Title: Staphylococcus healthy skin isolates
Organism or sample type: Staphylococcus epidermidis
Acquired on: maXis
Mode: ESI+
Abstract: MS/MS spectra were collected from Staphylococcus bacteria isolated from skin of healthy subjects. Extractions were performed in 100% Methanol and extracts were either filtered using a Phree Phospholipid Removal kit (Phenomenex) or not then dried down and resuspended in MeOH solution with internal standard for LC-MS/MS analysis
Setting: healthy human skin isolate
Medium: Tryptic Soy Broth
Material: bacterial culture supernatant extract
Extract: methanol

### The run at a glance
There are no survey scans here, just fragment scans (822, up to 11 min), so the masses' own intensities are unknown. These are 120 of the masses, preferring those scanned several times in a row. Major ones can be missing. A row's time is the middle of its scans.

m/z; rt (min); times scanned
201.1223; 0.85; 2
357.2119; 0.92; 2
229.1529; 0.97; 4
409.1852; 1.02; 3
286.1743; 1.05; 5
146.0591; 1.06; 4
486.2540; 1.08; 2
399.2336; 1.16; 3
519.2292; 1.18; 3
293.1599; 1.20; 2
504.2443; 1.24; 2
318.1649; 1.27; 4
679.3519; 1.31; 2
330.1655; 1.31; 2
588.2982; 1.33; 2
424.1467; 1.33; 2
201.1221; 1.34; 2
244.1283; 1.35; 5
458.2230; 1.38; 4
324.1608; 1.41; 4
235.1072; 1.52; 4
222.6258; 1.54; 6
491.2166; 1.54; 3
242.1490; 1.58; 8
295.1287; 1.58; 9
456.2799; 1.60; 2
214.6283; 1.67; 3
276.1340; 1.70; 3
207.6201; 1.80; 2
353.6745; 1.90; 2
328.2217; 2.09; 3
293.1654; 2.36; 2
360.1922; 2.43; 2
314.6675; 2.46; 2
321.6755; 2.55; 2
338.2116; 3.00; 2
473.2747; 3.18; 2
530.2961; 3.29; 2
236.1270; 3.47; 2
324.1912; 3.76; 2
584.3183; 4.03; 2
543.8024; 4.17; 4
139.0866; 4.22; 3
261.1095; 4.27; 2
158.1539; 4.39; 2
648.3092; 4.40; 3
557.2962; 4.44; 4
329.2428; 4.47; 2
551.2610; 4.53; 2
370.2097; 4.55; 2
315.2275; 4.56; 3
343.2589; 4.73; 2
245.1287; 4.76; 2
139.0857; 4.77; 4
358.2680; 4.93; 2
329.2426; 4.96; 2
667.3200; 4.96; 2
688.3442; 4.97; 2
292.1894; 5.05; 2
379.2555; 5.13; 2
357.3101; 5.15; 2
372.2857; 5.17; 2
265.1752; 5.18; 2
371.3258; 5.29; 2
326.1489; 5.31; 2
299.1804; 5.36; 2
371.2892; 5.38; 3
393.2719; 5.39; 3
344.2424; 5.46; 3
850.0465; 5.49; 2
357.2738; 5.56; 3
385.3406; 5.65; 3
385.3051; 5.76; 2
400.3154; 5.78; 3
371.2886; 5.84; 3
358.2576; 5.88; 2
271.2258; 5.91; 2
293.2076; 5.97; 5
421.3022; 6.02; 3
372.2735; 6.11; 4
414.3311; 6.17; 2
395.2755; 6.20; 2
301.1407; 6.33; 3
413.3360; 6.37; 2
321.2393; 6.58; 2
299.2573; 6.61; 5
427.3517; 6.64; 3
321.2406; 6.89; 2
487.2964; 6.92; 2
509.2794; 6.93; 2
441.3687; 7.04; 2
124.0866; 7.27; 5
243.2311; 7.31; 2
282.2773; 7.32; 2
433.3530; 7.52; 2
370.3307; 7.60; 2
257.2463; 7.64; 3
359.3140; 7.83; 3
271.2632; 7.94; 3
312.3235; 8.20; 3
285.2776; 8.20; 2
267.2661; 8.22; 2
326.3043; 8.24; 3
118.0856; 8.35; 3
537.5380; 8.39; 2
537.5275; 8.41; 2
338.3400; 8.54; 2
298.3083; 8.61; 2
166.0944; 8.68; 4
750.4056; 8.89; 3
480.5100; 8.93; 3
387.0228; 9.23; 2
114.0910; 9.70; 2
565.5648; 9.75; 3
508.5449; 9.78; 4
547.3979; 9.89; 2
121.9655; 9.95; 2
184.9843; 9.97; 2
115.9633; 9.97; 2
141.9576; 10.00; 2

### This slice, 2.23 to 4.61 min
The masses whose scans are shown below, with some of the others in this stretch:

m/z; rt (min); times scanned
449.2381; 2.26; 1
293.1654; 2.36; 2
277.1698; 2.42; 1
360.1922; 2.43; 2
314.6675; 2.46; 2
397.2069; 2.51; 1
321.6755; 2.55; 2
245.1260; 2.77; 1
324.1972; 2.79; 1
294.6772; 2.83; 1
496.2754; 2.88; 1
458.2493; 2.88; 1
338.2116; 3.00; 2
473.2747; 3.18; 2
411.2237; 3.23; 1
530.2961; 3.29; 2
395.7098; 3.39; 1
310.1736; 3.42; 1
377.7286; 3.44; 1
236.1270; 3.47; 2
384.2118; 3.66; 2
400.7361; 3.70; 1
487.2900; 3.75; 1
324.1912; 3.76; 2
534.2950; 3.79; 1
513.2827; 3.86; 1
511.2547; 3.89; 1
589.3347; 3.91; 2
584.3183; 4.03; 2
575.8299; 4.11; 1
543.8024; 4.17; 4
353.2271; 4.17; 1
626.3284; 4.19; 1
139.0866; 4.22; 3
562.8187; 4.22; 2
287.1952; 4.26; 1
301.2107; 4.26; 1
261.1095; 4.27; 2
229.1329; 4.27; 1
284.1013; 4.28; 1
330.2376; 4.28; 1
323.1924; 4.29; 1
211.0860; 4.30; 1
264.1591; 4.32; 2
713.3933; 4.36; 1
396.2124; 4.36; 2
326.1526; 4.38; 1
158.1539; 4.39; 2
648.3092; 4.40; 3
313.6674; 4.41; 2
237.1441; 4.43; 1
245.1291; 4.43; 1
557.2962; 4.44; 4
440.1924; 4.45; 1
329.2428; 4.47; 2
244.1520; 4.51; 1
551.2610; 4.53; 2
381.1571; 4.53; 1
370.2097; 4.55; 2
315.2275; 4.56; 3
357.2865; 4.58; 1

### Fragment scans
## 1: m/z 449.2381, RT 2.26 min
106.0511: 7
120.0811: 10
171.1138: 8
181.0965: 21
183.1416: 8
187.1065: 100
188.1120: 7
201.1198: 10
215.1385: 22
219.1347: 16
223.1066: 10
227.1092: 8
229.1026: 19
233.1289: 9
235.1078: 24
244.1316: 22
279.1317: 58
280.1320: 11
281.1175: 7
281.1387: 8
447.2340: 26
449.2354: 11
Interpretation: Likely formula C22H32N4O6 ([M+H]+, ion C22H33N4O6+).
Assigned peaks:
- 106.0511 C3H8NO3+
- 120.0811 C8H10N+
- 171.1138 C8H15N2O2+
- 181.0965 C9H13N2O2+
- 187.1065 C8H15N2O3+
- 215.1385 C10H19N2O3+
- 219.1347 C9H19N2O4+
- 223.1066 C11H15N2O3+
- 229.1026 C18H13+
- 233.1289 C13H17N2O2+
- 235.1078 C12H15N2O3+
- 280.1320 C13H18N3O4+ (C9H15NO2 lost)
- 449.2354 precursor

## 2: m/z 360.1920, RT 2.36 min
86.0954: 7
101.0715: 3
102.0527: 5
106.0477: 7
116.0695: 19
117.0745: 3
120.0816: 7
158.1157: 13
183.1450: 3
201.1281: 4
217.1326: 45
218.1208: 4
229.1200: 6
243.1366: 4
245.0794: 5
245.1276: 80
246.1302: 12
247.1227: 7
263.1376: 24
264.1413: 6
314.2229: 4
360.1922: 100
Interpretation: Likely formula C19H25N3O4 ([M+H]+, ion C19H26N3O4+).
Chance of each structure for C19H25N3O4 [M+H]+:
- Pro-Phe-Pro, O=C(NC(Cc1ccccc1)C(=O)N1CCCC1C(=O)O)C1CCCN1 0.53
- Phe-Pro-Pro, NC(Cc1ccccc1)C(=O)N1CCCC1C(=O)N1CCCC1C(=O)O 0.10
- other 0.37
Assigned peaks:
- 86.0954 C5H12N+
- 101.0715 C4H9N2O+
- 116.0695 C5H10NO2+
- 120.0816 C8H10N+
- 158.1157 C8H16NO2+
- 201.1281 C14H17O+ (C5H9N3O3 lost)
- 217.1326 C13H17N2O+ (C6H9NO3 lost)
- 243.1366 C16H19O2+ (C3H7N3O2 lost)
- 245.0794 C14H13O4+ (C5H13N3 lost)
- 245.1276 C14H17N2O2+ (C5H9NO2 lost)
- 247.1227 C17H15N2+
- 263.1376 C14H19N2O3+ (C5H7NO lost)
- 360.1922 precursor

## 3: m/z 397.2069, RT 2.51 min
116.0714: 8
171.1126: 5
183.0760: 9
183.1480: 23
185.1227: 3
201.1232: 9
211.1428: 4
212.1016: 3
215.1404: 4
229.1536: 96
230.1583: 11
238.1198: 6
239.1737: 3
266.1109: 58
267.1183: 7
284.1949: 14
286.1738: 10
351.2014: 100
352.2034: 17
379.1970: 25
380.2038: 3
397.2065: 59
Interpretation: Likely formula C18H28N4O6 ([M+H]+, ion C18H29N4O6+).
Chance of each structure for C18H28N4O6 [M+H]+:
- CCC(C)C(NC(=O)C1CCCN1C(=O)CNC(=O)C1CCC(=O)N1)C(=O)O (in silico) 0.18
- CC(C)CC(NC(=O)C1CCCN1C(=O)CNC(=O)C1CCC(=O)N1)C(=O)O (in silico) 0.05
- other 0.77
Assigned peaks:
- 116.0714 C5H10NO2+
- 171.1126 C8H15N2O2+
- 183.0760 C8H11N2O3+
- 183.1480 C10H19N2O+
- 201.1232 C9H17N2O3+ (C9H12N2O3 lost)
- 229.1536 C11H21N2O3+ (C7H8N2O3 lost)
- 266.1109 C12H16N3O4+ (C6H13NO2 lost)
- 284.1949 C14H26N3O3+ (C4H3NO3 lost)
- 286.1738 C13H24N3O4+ (C5H5NO2 lost)
- 351.2014 C17H27N4O4+ (CH2O2 lost)
- 379.1970 C18H27N4O5+ (H2O lost)

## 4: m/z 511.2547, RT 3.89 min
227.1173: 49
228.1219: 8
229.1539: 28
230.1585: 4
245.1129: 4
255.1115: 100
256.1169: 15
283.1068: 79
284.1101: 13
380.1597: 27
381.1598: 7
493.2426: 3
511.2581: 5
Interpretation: Likely formula C27H34N4O6 ([M+H]+, ion C27H35N4O6+).
Assigned peaks:
- 227.1173 C14H15N2O+
- 229.1539 C11H21N2O3+
- 283.1068 C16H15N2O3+
- 511.2581 precursor

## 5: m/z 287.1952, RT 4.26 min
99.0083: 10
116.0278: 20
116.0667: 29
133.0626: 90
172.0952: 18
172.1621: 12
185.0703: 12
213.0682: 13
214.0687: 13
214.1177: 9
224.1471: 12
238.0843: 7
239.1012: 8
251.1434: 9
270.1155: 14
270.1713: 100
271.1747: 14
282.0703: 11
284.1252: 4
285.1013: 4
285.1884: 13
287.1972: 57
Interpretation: Ion formula probably C14H27N2O4+. A better scan would help confirm this. Much of the strong signal is not assigned to this ion.

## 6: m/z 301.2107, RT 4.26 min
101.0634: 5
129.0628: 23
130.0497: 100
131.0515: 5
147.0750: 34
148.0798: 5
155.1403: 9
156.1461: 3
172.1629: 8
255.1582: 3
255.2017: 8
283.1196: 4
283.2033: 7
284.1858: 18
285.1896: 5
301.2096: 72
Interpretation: Likely formula C15H28N2O4 ([M+H]+, ion C15H29N2O4+). A better scan would help confirm this.
Chance of each structure for C15H28N2O4 [M+H]+:
- Gln-C10:0, CCCCCCCCCC(=O)NC(CCC(N)=O)C(=O)O 0.21
- other 0.79
Assigned peaks:
- 130.0497 C5H8NO3+ (C10H21NO lost)
- 147.0750 C5H11N2O3+ (C10H18O lost)
- 283.2033 C15H27N2O3+ (H2O lost)
- 284.1858 C15H26NO4+ (NH3 lost)
- 301.2096 precursor

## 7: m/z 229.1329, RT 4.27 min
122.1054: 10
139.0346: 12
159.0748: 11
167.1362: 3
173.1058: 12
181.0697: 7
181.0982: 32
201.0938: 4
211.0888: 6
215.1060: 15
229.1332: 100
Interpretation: The ion is C14H17N2O+. A better scan would help confirm this.

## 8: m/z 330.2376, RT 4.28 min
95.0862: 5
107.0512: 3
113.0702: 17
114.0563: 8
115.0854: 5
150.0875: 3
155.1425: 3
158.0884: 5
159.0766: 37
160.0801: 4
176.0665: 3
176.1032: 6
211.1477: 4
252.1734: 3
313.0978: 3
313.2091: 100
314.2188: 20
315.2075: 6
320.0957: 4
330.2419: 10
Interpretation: Tentatively 5-(carbamoylamino)-2-(decanoylamino)pentanoic acid, CCCCCCCCCC(=O)NC(CCCNC(N)=O)C(=O)O or a related isomer (C16H31N3O4, [M+H]+). This structure is predicted, not taken from a compound database.
Assigned peaks:
- 95.0862 C7H11+
- 113.0702 C5H9N2O+
- 114.0563 C5H8NO2+
- 115.0854 C5H11N2O+
- 159.0766 C6H11N2O3+ (C10H21NO lost)
- 176.1032 C6H14N3O3+ (C10H18O lost)
- 313.2091 C16H29N2O4+ (NH3 lost)
- 330.2419 precursor

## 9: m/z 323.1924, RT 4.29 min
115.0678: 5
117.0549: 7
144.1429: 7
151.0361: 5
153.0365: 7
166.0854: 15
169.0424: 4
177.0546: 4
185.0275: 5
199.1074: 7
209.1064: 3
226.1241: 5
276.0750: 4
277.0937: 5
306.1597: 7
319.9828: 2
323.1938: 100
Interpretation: Elutes with scan 6, and together they fit one molecule, C15H28N2O4, as [M+H]+ there and [M+Na]+ here. The ion is then C15H28N2NaO4+.

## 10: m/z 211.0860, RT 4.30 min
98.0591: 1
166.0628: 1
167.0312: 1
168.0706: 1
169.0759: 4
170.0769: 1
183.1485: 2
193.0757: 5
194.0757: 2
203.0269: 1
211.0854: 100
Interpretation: [M+H]+ of C13H10N2O, probably 1-acetyl beta carboline, CC(=O)c1nccc2c1[nH]c1ccccc12. A better scan would help confirm this.
Chance of each structure for C13H10N2O [M+H]+:
- 1-acetyl beta carboline, CC(=O)c1nccc2c1[nH]c1ccccc12 0.88
- other 0.12
Assigned peaks:
- 169.0759 C11H9N2+ (C2H2O lost)
- 193.0757 C13H9N2+ (H2O lost)
- 211.0854 precursor

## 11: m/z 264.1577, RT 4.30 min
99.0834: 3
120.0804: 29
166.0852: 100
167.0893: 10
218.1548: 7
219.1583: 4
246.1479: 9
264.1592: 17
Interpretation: [M+H]+ of C15H21NO3; best candidate, uncertain: Phe-C6:0, CCCCCC(=O)NC(Cc1ccccc1)C(=O)O.
Chance of each structure for C15H21NO3 [M+H]+:
- Phe-C6:0, CCCCCC(=O)NC(Cc1ccccc1)C(=O)O 0.64
- 2-(4-methylpentanoylamino)-3-phenylpropanoic acid, CC(C)CCC(=O)NC(Cc1ccccc1)C(=O)O 0.07
- other 0.29
Assigned peaks:
- 120.0804 C8H10N+ (C7H12O3 lost)
- 166.0852 C9H12NO2+ (C6H10O lost)
- 218.1548 C14H20NO+ (CH2O2 lost)
- 246.1479 C15H20NO2+ (H2O lost)
- 264.1592 precursor

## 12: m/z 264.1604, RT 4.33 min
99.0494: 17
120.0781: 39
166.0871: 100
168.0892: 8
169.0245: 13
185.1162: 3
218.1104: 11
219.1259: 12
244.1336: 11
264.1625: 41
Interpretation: Likely formula C15H21NO3 ([M+H]+, ion C15H22NO3+).
Chance of each structure for C15H21NO3 [M+H]+:
- Phe-C6:0, CCCCCC(=O)NC(Cc1ccccc1)C(=O)O 0.27
- 2-(4-methylpentanoylamino)-3-phenylpropanoic acid, CC(C)CCC(=O)NC(Cc1ccccc1)C(=O)O 0.07
- other 0.66
Assigned peaks:
- 166.0871 C9H12NO2+ (C6H10O lost)

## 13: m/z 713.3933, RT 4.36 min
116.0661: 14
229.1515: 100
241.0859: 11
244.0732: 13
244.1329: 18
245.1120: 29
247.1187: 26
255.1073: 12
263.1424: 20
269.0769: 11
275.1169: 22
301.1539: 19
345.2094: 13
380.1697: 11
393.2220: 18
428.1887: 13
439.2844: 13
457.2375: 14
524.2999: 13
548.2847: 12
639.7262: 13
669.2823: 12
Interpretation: No confident match or formula.

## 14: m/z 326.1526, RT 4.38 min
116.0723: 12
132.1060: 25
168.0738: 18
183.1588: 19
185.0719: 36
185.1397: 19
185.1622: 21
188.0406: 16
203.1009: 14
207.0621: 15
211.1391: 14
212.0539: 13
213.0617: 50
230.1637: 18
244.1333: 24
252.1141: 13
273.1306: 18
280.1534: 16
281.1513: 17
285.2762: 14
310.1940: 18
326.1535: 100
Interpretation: Ion formula probably C18H20N3O3+. A better scan would help confirm this. Much of the strong signal is not assigned to this ion.

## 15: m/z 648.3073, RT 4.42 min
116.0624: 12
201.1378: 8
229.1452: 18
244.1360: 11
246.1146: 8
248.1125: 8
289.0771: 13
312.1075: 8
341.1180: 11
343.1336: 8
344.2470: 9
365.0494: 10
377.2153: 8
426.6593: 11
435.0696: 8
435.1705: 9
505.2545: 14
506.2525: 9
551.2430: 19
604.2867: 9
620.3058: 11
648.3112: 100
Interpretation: Likely formula C31H43N7O7 ([M+Na]+, ion C31H43N7NaO7+). Another ion of the same compound would help confirm this.
Assigned peaks:
- 435.0696 C17H12N6NaO7+
- 648.3112 precursor

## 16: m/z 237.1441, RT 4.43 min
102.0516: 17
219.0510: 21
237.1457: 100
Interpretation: Ion formula probably C12H22NaO3+. Another ion of the same compound would help confirm this.

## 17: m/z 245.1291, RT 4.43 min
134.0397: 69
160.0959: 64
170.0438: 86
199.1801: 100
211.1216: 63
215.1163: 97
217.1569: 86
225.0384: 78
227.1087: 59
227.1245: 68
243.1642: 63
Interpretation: Ion formula probably C14H17N2O2+. A better scan would help confirm this.

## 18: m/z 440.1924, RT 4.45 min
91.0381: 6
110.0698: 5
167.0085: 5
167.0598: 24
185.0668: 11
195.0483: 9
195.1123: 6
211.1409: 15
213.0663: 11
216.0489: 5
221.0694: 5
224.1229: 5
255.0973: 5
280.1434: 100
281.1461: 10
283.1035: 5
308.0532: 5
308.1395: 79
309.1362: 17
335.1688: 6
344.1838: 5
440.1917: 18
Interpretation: Likely formula C22H25N5O5 ([M+H]+, ion C22H26N5O5+). A better scan would help confirm this.
Chance of each structure for C22H25N5O5 [M+H]+:
- CC(C)CC(NC(=O)c1cc2c(cn1)[nH]c1ccccc12)C(=O)NC(CC(N)=O)C(=O)O (in silico) 0.13
- other 0.87
Assigned peaks:
- 91.0381 C3H7O3+
- 110.0698 C5H8N3+
- 167.0598 C11H7N2+
- 185.0668 C6H9N4O3+
- 195.1123 C10H15N2O2+
- 213.0663 C12H9N2O2+
- 221.0694 C14H9N2O+
- 224.1229 C7H18N3O5+
- 255.0973 C11H15N2O5+ (C11H11N3 lost)
- 283.1035 C11H15N4O5+ (C11H11N lost)
- 308.0532 C17H10NO5+ (C5H16N4 lost)
- 308.1395 C18H18N3O2+ (C4H8N2O3 lost)
- 309.1362 C17H17N4O2+ (C5H9NO3 lost)
- 335.1688 C16H23N4O4+ (C6H3NO lost)
- 440.1917 precursor

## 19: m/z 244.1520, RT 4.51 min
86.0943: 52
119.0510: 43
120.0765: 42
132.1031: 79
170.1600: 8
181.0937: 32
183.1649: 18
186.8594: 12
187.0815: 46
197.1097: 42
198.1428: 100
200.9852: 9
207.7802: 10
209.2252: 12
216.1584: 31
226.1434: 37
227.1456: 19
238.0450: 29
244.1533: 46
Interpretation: Ion formula probably C12H22NO4+. A better scan would help confirm this.

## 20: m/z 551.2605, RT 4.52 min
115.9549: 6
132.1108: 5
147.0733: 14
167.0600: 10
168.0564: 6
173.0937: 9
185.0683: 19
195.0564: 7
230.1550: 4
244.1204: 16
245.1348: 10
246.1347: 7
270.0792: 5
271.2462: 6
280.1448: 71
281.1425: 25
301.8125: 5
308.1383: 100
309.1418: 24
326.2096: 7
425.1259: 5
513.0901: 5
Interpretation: Likely formula C28H34N6O6 ([M+H]+, ion C28H35N6O6+). Likely class: Carboxylic acids and derivatives. A better scan would help confirm this.
Assigned peaks:
- 167.0600 C11H7N2+
- 168.0564 C10H6N3+
- 195.0564 C12H7N2O+
- 230.1550 C15H20NO+
- 280.1448 C17H18N3O+

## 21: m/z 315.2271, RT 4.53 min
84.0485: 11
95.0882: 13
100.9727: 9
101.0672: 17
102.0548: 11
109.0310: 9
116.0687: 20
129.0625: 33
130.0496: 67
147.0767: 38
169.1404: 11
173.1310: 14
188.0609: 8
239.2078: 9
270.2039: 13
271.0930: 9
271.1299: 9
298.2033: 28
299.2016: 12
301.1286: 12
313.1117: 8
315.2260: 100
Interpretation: Likely formula C16H30N2O4 ([M+H]+, ion C16H31N2O4+).

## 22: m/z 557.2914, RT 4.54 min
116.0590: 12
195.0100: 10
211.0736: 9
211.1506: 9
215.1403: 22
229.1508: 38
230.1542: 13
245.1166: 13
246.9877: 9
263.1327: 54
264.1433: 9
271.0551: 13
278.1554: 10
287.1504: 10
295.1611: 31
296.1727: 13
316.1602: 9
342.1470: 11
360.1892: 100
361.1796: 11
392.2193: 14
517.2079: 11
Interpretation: Likely formula C29H40N4O7 ([M+H]+, ion C29H41N4O7+). A better scan would help confirm this.
Assigned peaks:
- 245.1166 C15H17O3+
- 263.1327 C9H19N4O5+
- 264.1433 C11H22NO6+
- 278.1554 C19H20NO+
- 295.1611 C10H23N4O6+
- 342.1470 C18H20N3O4+
- 360.1892 C19H26N3O4+ (C10H15NO3 lost)

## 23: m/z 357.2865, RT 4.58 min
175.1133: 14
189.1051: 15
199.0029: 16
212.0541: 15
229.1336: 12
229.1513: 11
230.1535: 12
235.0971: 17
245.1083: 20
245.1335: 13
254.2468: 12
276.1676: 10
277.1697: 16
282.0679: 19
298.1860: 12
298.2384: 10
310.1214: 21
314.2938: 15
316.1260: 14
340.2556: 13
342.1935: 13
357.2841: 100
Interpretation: Ion formula probably C18H37N4O3+. A better scan would help confirm this. Much of the strong signal is not assigned to this ion.

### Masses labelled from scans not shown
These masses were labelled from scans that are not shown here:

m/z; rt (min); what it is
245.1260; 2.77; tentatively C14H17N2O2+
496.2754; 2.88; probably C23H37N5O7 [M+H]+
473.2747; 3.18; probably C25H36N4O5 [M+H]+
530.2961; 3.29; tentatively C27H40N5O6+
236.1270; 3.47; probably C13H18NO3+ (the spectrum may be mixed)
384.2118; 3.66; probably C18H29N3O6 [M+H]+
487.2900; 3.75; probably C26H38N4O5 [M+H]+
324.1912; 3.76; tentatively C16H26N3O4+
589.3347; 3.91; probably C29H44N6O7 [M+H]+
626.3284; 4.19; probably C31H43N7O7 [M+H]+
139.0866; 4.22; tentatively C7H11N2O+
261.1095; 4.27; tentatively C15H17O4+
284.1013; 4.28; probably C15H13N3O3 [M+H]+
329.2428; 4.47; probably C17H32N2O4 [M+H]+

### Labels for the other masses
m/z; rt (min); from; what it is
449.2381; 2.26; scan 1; probably C22H32N4O6 [M+H]+
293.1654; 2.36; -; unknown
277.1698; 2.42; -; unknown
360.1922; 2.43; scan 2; probably C19H25N3O4 [M+H]+
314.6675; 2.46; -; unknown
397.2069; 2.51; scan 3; probably C18H28N4O6 [M+H]+
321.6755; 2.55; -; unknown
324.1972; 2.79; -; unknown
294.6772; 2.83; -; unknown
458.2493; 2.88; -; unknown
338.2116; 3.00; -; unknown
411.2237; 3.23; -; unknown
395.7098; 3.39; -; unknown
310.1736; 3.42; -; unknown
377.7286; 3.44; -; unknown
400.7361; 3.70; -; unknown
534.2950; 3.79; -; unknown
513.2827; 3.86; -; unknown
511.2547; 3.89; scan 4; probably C27H34N4O6 [M+H]+
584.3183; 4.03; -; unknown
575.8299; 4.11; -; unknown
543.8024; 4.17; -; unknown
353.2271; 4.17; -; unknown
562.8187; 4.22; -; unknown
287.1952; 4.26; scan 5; tentatively C14H27N2O4+ (the spectrum may be mixed)
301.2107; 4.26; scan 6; probably C15H28N2O4 [M+H]+
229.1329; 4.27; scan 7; probably C14H17N2O+
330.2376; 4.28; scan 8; tentatively 5-(carbamoylamino)-2-(decanoylamino)pentanoic acid or an isomer, C16H31N3O4 [M+H]+
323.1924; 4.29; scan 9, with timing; probably [M+Na]+ of the molecule that gives 301.2107 (C15H28N2O4)
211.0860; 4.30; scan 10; likely 1-acetyl beta carboline, C13H10N2O [M+H]+
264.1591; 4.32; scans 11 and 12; tentatively Phe-C6:0, C15H21NO3 [M+H]+
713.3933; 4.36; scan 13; unknown
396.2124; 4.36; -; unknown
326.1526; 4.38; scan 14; tentatively C18H20N3O3+ (the spectrum may be mixed)
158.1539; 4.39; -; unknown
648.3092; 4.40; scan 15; probably C31H43N7O7 [M+Na]+
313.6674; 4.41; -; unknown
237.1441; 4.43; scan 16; tentatively C12H22NaO3+
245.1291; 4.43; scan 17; tentatively C14H17N2O2+
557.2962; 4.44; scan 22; probably C29H40N4O7 [M+H]+
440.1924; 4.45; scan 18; probably C22H25N5O5 [M+H]+
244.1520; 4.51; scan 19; tentatively C12H22NO4+
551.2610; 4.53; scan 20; probably C28H34N6O6 [M+H]+
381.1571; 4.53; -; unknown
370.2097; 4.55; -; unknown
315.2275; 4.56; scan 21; probably C16H30N2O4 [M+H]+
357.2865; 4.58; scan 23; tentatively C18H37N4O3+ (the spectrum may be mixed)

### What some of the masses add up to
- At 4.26 min, 2 masses probably come from one molecule, C15H28N2O4: 301.2107 [M+H]+ and 323.1924 [M+Na]+.